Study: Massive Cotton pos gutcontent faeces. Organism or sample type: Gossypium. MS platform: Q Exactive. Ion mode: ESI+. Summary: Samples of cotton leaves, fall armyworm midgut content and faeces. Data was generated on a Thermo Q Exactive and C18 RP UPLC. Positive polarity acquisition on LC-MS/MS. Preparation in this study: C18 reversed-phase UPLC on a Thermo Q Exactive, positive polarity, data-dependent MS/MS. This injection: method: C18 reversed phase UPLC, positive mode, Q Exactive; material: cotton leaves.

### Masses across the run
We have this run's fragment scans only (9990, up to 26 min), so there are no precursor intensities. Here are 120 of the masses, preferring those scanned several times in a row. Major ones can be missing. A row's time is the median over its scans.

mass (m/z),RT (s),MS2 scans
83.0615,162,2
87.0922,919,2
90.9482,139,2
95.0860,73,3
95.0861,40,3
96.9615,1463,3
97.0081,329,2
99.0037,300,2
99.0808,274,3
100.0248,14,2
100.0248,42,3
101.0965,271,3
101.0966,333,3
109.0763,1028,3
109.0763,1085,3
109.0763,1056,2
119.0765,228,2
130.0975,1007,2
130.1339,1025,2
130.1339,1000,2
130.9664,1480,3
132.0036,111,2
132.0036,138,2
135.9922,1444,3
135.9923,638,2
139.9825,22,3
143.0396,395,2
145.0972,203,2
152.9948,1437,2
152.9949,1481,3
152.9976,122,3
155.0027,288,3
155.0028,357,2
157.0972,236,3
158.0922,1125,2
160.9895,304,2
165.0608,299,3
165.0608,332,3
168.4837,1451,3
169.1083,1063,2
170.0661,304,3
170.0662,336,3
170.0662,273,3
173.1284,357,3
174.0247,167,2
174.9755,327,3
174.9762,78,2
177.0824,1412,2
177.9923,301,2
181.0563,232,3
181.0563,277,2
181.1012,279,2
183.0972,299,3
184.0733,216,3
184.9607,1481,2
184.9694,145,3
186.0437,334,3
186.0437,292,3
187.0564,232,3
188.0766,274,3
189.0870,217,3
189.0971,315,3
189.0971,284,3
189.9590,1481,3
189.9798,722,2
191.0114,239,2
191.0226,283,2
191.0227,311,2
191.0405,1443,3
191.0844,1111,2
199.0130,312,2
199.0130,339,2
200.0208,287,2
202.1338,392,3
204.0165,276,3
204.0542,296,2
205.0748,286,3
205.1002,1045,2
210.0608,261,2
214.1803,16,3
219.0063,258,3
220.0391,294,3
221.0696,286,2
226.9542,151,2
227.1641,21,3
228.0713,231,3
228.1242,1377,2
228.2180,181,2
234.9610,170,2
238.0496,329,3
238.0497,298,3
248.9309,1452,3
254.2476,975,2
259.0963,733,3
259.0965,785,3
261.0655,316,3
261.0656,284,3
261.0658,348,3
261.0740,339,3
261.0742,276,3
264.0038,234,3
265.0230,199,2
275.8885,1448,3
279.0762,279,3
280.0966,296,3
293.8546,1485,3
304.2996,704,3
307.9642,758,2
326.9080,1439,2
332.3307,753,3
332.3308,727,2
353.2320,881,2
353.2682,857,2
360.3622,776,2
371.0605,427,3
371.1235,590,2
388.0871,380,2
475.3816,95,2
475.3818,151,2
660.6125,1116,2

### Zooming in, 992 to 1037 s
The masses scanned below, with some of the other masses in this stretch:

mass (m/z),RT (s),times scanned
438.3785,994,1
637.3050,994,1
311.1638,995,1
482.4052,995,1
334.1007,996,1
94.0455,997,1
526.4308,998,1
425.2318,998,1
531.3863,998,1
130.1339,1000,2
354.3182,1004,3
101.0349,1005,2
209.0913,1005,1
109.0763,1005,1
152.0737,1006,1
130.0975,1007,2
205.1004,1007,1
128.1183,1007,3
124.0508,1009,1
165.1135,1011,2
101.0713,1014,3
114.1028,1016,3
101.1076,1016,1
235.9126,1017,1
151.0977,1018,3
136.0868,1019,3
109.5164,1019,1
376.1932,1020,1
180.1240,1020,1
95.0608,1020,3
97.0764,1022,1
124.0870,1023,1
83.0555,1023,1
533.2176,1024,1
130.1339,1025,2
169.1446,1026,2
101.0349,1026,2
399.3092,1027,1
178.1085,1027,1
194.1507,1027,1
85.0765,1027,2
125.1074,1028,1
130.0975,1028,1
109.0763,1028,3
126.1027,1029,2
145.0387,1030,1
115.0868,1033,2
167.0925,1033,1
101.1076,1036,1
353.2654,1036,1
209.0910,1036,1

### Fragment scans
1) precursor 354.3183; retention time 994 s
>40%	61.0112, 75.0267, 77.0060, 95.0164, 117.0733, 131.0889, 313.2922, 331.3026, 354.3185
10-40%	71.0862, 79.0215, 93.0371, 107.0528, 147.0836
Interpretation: Small ions: 71.0862 C5H11+.

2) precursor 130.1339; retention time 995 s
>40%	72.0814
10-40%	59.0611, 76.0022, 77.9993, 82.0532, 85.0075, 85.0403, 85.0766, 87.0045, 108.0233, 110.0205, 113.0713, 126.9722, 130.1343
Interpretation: Ion C6H16N3+, likely [M+H]+ of C6H15N3; structure open. Some main peaks are unassigned, so the spectrum may be mixed.

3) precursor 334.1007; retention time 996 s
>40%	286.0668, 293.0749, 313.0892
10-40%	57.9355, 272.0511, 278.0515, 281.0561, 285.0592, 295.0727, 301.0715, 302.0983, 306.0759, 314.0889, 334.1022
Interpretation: Tentative composition C19H16N3OS+.

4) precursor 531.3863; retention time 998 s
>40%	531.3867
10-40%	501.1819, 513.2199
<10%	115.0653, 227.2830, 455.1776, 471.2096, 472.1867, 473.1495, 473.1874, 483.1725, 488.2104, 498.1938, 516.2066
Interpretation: Composition C27H56NaO8+; not identified further. This ion alone may not settle the call.

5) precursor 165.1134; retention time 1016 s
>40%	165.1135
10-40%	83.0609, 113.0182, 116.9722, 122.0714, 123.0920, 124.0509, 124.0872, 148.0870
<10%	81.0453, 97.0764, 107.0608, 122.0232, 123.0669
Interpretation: Composition C8H13N4+; not identified further. Estimated probability 1.00.
Assigned peaks: 165.1135 C8H13N4+ (precursor) | 148.0870 C8H10N3+ (NH3 lost) | 124.0872 C6H10N3+ (C2H3N lost) | 123.0920 C7H11N2+ (CH2N2 lost) | 123.0669 C5H7N4+ (C3H6 lost) | 122.0714 C6H8N3+ (C2H5N lost) | 107.0608 C6H7N2+ (C2H6N2 lost) | 97.0764 C5H9N2+ (C3H4N2 lost) | 83.0609 C4H7N2+ (C4H6N2 lost) | 81.0453 C4H5N2+ (C4H8N2 lost)

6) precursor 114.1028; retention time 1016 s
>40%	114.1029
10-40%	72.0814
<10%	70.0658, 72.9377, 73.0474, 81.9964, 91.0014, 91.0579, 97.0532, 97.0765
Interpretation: Composition C5H12N3+; not identified further. Estimated probability 1.00.
Candidates for C5H11N3 [M+H]+, with the chance of each: pyrrolidine-1-carboximidamide, N=C(N)N1CCCC1, p=0.08 | 4,5-dimethyl-4,5-dihydro-1H-imidazol-2-amine, CC1N=C(N)NC1C, p=0.03 | 4,5,6,7-tetrahydro-1H-1,3-diazepin-2-amine, NC1=NCCCCN1, p=0.03 | something else, p=0.86
Assigned peaks: 114.1029 C5H12N3+ (precursor) | 97.0765 C5H9N2+ (NH3 lost) | 72.0814 C4H10N+ (CH2N2 lost) | 70.0658 C4H8N+ (CH4N2 lost)

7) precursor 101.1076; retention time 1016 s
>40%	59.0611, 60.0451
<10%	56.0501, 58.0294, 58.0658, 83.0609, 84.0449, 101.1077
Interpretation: Ion C5H13N2+, likely [M+H]+ of C5H12N2; structure open. Estimated probability 0.94.
Assigned peaks: 101.1077 C5H13N2+ (precursor) | 59.0611 C2H7N2+ (C3H6 lost) | 56.0501 C3H6N+ (C2H7N lost)

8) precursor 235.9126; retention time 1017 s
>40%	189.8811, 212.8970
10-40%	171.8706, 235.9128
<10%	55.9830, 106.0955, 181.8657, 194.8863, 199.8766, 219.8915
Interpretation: Likely inorganic or metal-containing ion. Estimated probability 0.80.

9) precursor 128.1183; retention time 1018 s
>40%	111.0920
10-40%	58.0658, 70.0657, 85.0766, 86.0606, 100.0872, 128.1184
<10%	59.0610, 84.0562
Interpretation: Composition C6H14N3+; not identified further. Estimated probability 1.00.
Candidates for C6H13N3 [M+H]+, with the chance of each: (2-methyl-1,4,5,6-tetrahydropyrimidin-6-yl)methanamine, CC1=NCCC(CN)N1, p=0.06 | 3-(3-aminopropylamino)propanenitrile, N#CCCNCCCN, p=0.06 | something else, p=0.88
Assigned peaks: 128.1184 C6H14N3+ (precursor) | 111.0920 C6H11N2+ (NH3 lost) | 100.0872 C4H10N3+ (C2H4 lost) | 85.0766 C4H9N2+ (C2H5N lost) | 84.0562 C3H6N3+ (C3H8 lost) | 70.0657 C4H8N+ (C2H6N2 lost) | 59.0610 C2H7N2+ (C4H7N lost) | 58.0658 C3H8N+ (C3H6N2 lost)

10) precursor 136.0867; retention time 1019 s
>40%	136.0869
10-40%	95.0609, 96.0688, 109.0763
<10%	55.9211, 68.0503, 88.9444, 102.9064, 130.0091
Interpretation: Composition C7H10N3+; not identified further. Estimated probability 1.00.
Assigned peaks: 136.0869 C7H10N3+ (precursor) | 109.0763 C6H9N2+ (HCN lost) | 95.0609 C5H7N2+ (C2H3N lost) | 68.0503 C4H6N+ (C3H4N2 lost)

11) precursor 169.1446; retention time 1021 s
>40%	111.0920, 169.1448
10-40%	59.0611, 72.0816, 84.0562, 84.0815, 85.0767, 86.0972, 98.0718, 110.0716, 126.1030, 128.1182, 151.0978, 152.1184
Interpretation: Composition C8H17N4+; not identified further. Estimated probability 0.99.
Assigned peaks: 169.1448 C8H17N4+ (precursor) | 152.1184 C8H14N3+ (NH3 lost) | 128.1182 C6H14N3+ (C2H3N lost) | 126.1030 C6H12N3+ (C2H5N lost) | 111.0920 C6H11N2+ (C2H6N2 lost) | 110.0716 C5H8N3+ (C3H9N lost) | 98.0718 C4H8N3+ (C4H9N lost) | 86.0972 C5H12N+ (C3H5N3 lost) | 85.0767 C4H9N2+ (C4H8N2 lost) | 84.0815 C5H10N+ (C3H7N3 lost) | 84.0562 C3H6N3+ (C5H11N lost) | 72.0816 C4H10N+ (C4H7N3 lost) | 59.0611 C2H7N2+

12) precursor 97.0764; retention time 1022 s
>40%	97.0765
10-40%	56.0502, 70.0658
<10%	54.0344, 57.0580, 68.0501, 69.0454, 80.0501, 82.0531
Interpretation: Composition C5H9N2+; not identified further. Estimated probability 1.00.
Assigned peaks: 97.0765 C5H9N2+ (precursor) | 80.0501 C5H6N+ (NH3 lost) | 70.0658 C4H8N+ (HCN lost) | 69.0454 C3H5N2+ (C2H4 lost) | 68.0501 C4H6N+ (CH3N lost) | 56.0502 C3H6N+ (C2H3N lost) | 54.0344 C3H4N+ (C2H5N lost)

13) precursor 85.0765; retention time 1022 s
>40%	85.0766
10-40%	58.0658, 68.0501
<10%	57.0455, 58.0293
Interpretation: Composition C4H9N2+; not identified further. Estimated probability 1.00.
Candidates for C4H8N2 [M+H]+, with the chance of each: 4-aminobutanenitrile, N#CCCCN, p=0.23 | 3,4-dihydro-2H-pyrrol-5-amine, NC1=NCCC1, p=0.04 | something else, p=0.73
Assigned peaks: 85.0766 C4H9N2+ (precursor) | 68.0501 C4H6N+ (NH3 lost) | 58.0658 C3H8N+ (HCN lost) | 57.0455 C2H5N2+ (C2H4 lost)

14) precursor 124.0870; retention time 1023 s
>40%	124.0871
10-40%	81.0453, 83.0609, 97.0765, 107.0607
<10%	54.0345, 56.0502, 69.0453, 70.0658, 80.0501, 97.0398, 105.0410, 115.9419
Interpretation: Composition C6H10N3+; not identified further. Estimated probability 1.00.
Assigned peaks: 124.0871 C6H10N3+ (precursor) | 107.0607 C6H7N2+ (NH3 lost) | 97.0765 C5H9N2+ (HCN lost) | 83.0609 C4H7N2+ (C2H3N lost) | 81.0453 C4H5N2+ (C2H5N lost) | 80.0501 C5H6N+ (CH4N2 lost) | 70.0658 C4H8N+ (C2H2N2 lost) | 69.0453 C3H5N2+ (C3H5N lost) | 56.0502 C3H6N+ (C3H4N2 lost) | 54.0345 C3H4N+ (C3H6N2 lost)

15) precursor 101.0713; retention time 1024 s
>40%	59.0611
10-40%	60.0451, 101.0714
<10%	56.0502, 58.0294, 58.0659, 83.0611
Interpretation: Composition C4H9N2O+; not identified further. Estimated probability 0.95.
Assigned peaks: 101.0714 C4H9N2O+ (precursor) | 83.0611 C4H7N2+ (H2O lost) | 60.0451 C2H6NO+ (C2H3N lost) | 59.0611 C2H7N2+ (C2H2O lost) | 58.0294 C2H4NO+ (C2H5N lost) | 56.0502 C3H6N+ (CH3NO lost)

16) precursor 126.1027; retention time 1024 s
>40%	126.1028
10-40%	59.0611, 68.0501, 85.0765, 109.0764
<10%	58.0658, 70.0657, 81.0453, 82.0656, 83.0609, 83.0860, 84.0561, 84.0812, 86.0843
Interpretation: Composition C6H12N3+; not identified further. Estimated probability 1.00.
Assigned peaks: 126.1028 C6H12N3+ (precursor) | 109.0764 C6H9N2+ (NH3 lost) | 85.0765 C4H9N2+ (C2H3N lost) | 84.0812 C5H10N+ (CH2N2 lost) | 84.0561 C3H6N3+ (C3H6 lost) | 83.0609 C4H7N2+ (C2H5N lost) | 82.0656 C5H8N+ (CH4N2 lost) | 81.0453 C4H5N2+ (C2H7N lost) | 70.0657 C4H8N+ (C2H4N2 lost) | 68.0501 C4H6N+ (C2H6N2 lost) | 59.0611 C2H7N2+ (C4H5N lost) | 58.0658 C3H8N+ (C3H4N2 lost)

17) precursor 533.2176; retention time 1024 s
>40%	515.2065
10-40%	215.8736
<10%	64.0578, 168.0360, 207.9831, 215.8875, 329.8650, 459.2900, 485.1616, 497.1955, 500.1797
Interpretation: Formula candidates: C31H33O8+ 0.87. Assuming C31H33O8+: peaks explained: 515.2065 C31H31O7+, 497.1955 C31H29O6+, 485.1616 C29H25O7+.

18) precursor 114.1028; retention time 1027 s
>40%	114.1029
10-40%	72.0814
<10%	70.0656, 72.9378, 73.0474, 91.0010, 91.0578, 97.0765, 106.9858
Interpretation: Composition C5H12N3+; not identified further. Estimated probability 1.00.
Candidates for C5H11N3 [M+H]+, with the chance of each: pyrrolidine-1-carboximidamide, N=C(N)N1CCCC1, p=0.08 | 4,5-dimethyl-4,5-dihydro-1H-imidazol-2-amine, CC1N=C(N)NC1C, p=0.03 | 4,5,6,7-tetrahydro-1H-1,3-diazepin-2-amine, NC1=NCCCCN1, p=0.03 | something else, p=0.86
Assigned peaks: 114.1029 C5H12N3+ (precursor) | 97.0765 C5H9N2+ (NH3 lost) | 72.0814 C4H10N+ (CH2N2 lost) | 70.0656 C4H8N+ (CH4N2 lost)

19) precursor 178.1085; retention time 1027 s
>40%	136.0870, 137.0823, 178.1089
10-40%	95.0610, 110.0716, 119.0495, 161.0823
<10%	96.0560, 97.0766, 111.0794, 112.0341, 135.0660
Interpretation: Composition C8H12N5+; not identified further. Estimated probability 1.00.
Assigned peaks: 178.1089 C8H12N5+ (precursor) | 161.0823 C8H9N4+ (NH3 lost) | 137.0823 C6H9N4+ (C2H3N lost) | 136.0870 C7H10N3+ (CH2N2 lost) | 135.0660 C6H7N4+ (C2H5N lost) | 110.0716 C5H8N3+ (C3H4N2 lost) | 97.0766 C5H9N2+ (C3H3N3 lost) | 96.0560 C4H6N3+ (C4H6N2 lost) | 95.0610 C5H7N2+ (C3H5N3 lost)

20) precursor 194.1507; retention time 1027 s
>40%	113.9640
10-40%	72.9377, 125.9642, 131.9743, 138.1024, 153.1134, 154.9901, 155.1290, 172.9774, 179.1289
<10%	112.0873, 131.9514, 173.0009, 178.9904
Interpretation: Small ions: 155.1290 C7H15N4+, 153.1134 C7H13N4+, 138.1024 C7H12N3+.

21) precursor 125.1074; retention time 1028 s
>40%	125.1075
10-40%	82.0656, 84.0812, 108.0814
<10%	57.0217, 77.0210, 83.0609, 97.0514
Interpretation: Composition C7H13N2+; not identified further. Estimated probability 0.99.
Assigned peaks: 125.1075 C7H13N2+ (precursor) | 108.0814 C7H10N+ (NH3 lost) | 84.0812 C5H10N+ (C2H3N lost) | 83.0609 C4H7N2+ (C3H6 lost) | 82.0656 C5H8N+ (C2H5N lost)

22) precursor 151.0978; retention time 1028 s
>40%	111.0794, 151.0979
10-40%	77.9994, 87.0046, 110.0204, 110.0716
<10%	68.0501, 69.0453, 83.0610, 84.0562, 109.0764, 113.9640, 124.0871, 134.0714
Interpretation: Composition C7H11N4+; not identified further. Estimated probability 0.94.
Assigned peaks: 151.0979 C7H11N4+ (precursor) | 134.0714 C7H8N3+ (NH3 lost) | 124.0871 C6H10N3+ (HCN lost) | 110.0716 C5H8N3+ (C2H3N lost) | 109.0764 C6H9N2+ (CH2N2 lost) | 84.0562 C3H6N3+ (C4H5N lost) | 83.0610 C4H7N2+ (C3H4N2 lost) | 69.0453 C3H5N2+ (C4H6N2 lost) | 68.0501 C4H6N+ (C3H5N3 lost)

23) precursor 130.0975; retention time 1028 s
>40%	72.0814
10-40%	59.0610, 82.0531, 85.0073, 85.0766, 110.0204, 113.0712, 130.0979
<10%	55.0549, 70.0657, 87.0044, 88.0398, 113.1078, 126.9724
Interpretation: Composition C5H12N3O+; not identified further. Estimated probability 0.99.
Assigned peaks: 130.0979 C5H12N3O+ (precursor) | 113.0712 C5H9N2O+ (NH3 lost) | 85.0766 C4H9N2+ (CH3NO lost) | 72.0814 C4H10N+ (CH2N2O lost) | 70.0657 C4H8N+ (CH4N2O lost) | 59.0610 C2H7N2+ (C3H5NO lost) | 55.0549 C4H7+ (CH5N3O lost)

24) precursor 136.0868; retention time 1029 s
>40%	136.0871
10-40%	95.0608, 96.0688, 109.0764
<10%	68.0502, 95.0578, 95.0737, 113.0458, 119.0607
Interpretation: Composition C7H10N3+; not identified further. Estimated probability 1.00.
Assigned peaks: 136.0871 C7H10N3+ (precursor) | 119.0607 C7H7N2+ (NH3 lost) | 109.0764 C6H9N2+ (HCN lost) | 95.0608 C5H7N2+ (C2H3N lost) | 68.0502 C4H6N+ (C3H4N2 lost)

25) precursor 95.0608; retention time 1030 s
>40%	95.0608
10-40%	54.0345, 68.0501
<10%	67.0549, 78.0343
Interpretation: Composition C5H7N2+; not identified further. Estimated probability 1.00. Class: Organonitrogen compounds.
Assigned peaks: 95.0608 C5H7N2+ (precursor) | 78.0343 C5H4N+ (NH3 lost) | 68.0501 C4H6N+ (HCN lost) | 54.0345 C3H4N+ (C2H3N lost)

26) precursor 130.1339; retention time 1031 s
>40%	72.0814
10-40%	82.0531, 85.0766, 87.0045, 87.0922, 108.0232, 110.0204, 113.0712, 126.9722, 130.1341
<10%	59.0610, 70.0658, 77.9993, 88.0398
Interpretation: Ion C6H16N3+, likely [M+H]+ of C6H15N3; structure open. Estimated probability 0.97. Class: Organonitrogen compounds.
Candidates for C6H15N3 [M+H]+, with the chance of each: N'-(4-aminobutyl)ethanimidamide, CC(N)=NCCCCN (in silico), p=0.08 | N=CCNCCCCN (in silico), p=0.04 | something else, p=0.88
Assigned peaks: 130.1341 C6H16N3+ (precursor) | 87.0922 C4H11N2+ (C2H5N lost) | 85.0766 C4H9N2+ (C2H7N lost) | 72.0814 C4H10N+ (C2H6N2 lost) | 70.0658 C4H8N+ (C2H8N2 lost) | 59.0610 C2H7N2+ (C4H9N lost)

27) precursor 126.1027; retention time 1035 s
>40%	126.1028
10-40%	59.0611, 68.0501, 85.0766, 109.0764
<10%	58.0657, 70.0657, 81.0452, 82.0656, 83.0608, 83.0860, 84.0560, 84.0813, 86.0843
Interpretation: Composition C6H12N3+; not identified further. Estimated probability 1.00.
Assigned peaks: 126.1028 C6H12N3+ (precursor) | 109.0764 C6H9N2+ (NH3 lost) | 85.0766 C4H9N2+ (C2H3N lost) | 84.0813 C5H10N+ (CH2N2 lost) | 84.0560 C3H6N3+ (C3H6 lost) | 83.0608 C4H7N2+ (C2H5N lost) | 82.0656 C5H8N+ (CH4N2 lost) | 81.0452 C4H5N2+ (C2H7N lost) | 70.0657 C4H8N+ (C2H4N2 lost) | 68.0501 C4H6N+ (C2H6N2 lost) | 59.0611 C2H7N2+ (C4H5N lost) | 58.0657 C3H8N+ (C3H4N2 lost)

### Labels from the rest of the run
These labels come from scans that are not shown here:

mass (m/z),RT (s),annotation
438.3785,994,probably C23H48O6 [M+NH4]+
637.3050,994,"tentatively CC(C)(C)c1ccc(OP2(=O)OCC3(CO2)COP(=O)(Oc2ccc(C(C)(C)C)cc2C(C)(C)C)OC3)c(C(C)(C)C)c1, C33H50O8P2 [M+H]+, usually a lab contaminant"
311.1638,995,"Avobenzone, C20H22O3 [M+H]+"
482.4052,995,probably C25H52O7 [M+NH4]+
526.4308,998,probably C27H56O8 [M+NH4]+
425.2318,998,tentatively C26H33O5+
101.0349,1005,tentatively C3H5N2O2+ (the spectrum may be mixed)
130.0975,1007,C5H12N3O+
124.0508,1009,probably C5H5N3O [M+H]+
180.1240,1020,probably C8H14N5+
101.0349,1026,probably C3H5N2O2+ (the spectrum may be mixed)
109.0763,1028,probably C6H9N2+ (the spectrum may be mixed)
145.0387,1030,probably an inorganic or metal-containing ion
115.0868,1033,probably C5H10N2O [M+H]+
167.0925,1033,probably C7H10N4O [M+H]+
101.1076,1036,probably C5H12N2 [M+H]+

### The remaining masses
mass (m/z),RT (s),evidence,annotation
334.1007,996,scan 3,tentatively C19H16N3OS+
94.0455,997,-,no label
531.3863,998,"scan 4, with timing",probably [M+Na]+ of the molecule that gives 526.4308 (C27H56O8)
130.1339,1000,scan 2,probably C6H15N3 [M+H]+ (the spectrum may be mixed)
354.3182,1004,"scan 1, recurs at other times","no label (perhaps background, or a peak's tail)"
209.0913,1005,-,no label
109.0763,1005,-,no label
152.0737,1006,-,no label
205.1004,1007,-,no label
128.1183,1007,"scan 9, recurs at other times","C6H14N3+ (perhaps background, or a peak's tail)"
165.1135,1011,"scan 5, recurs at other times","C8H13N4+ (perhaps background, or a peak's tail)"
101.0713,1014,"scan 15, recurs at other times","C4H9N2O+ (perhaps background, or a peak's tail)"
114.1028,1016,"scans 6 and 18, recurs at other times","C5H12N3+ (perhaps background, or a peak's tail)"
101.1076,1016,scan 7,probably C5H12N2 [M+H]+
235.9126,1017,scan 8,probably an inorganic or metal-containing ion
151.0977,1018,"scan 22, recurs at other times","C7H11N4+ (perhaps background, or a peak's tail)"
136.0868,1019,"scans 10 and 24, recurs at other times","C7H10N3+ (perhaps background, or a peak's tail)"
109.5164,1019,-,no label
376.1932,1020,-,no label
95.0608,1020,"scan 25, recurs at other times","C5H7N2+ (perhaps background, or a peak's tail)"
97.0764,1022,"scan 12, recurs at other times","C5H9N2+ (perhaps background, or a peak's tail)"
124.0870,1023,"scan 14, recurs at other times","C6H10N3+ (perhaps background, or a peak's tail)"
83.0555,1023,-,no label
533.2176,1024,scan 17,no label
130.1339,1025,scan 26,probably C6H15N3 [M+H]+
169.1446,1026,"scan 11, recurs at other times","C8H17N4+ (perhaps background, or a peak's tail)"
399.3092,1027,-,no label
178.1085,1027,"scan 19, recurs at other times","C8H12N5+ (perhaps background, or a peak's tail)"
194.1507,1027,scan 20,no label
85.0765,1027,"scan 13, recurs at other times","C4H9N2+ (perhaps background, or a peak's tail)"
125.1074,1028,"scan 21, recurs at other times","C7H13N2+ (perhaps background, or a peak's tail)"
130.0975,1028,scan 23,C5H12N3O+
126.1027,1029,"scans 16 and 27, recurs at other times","C6H12N3+ (perhaps background, or a peak's tail)"
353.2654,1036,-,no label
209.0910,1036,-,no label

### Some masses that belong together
- At 998 s, 2 masses probably come from one molecule, C27H56O8: 526.4308 [M+NH4]+ and 531.3863 [M+Na]+.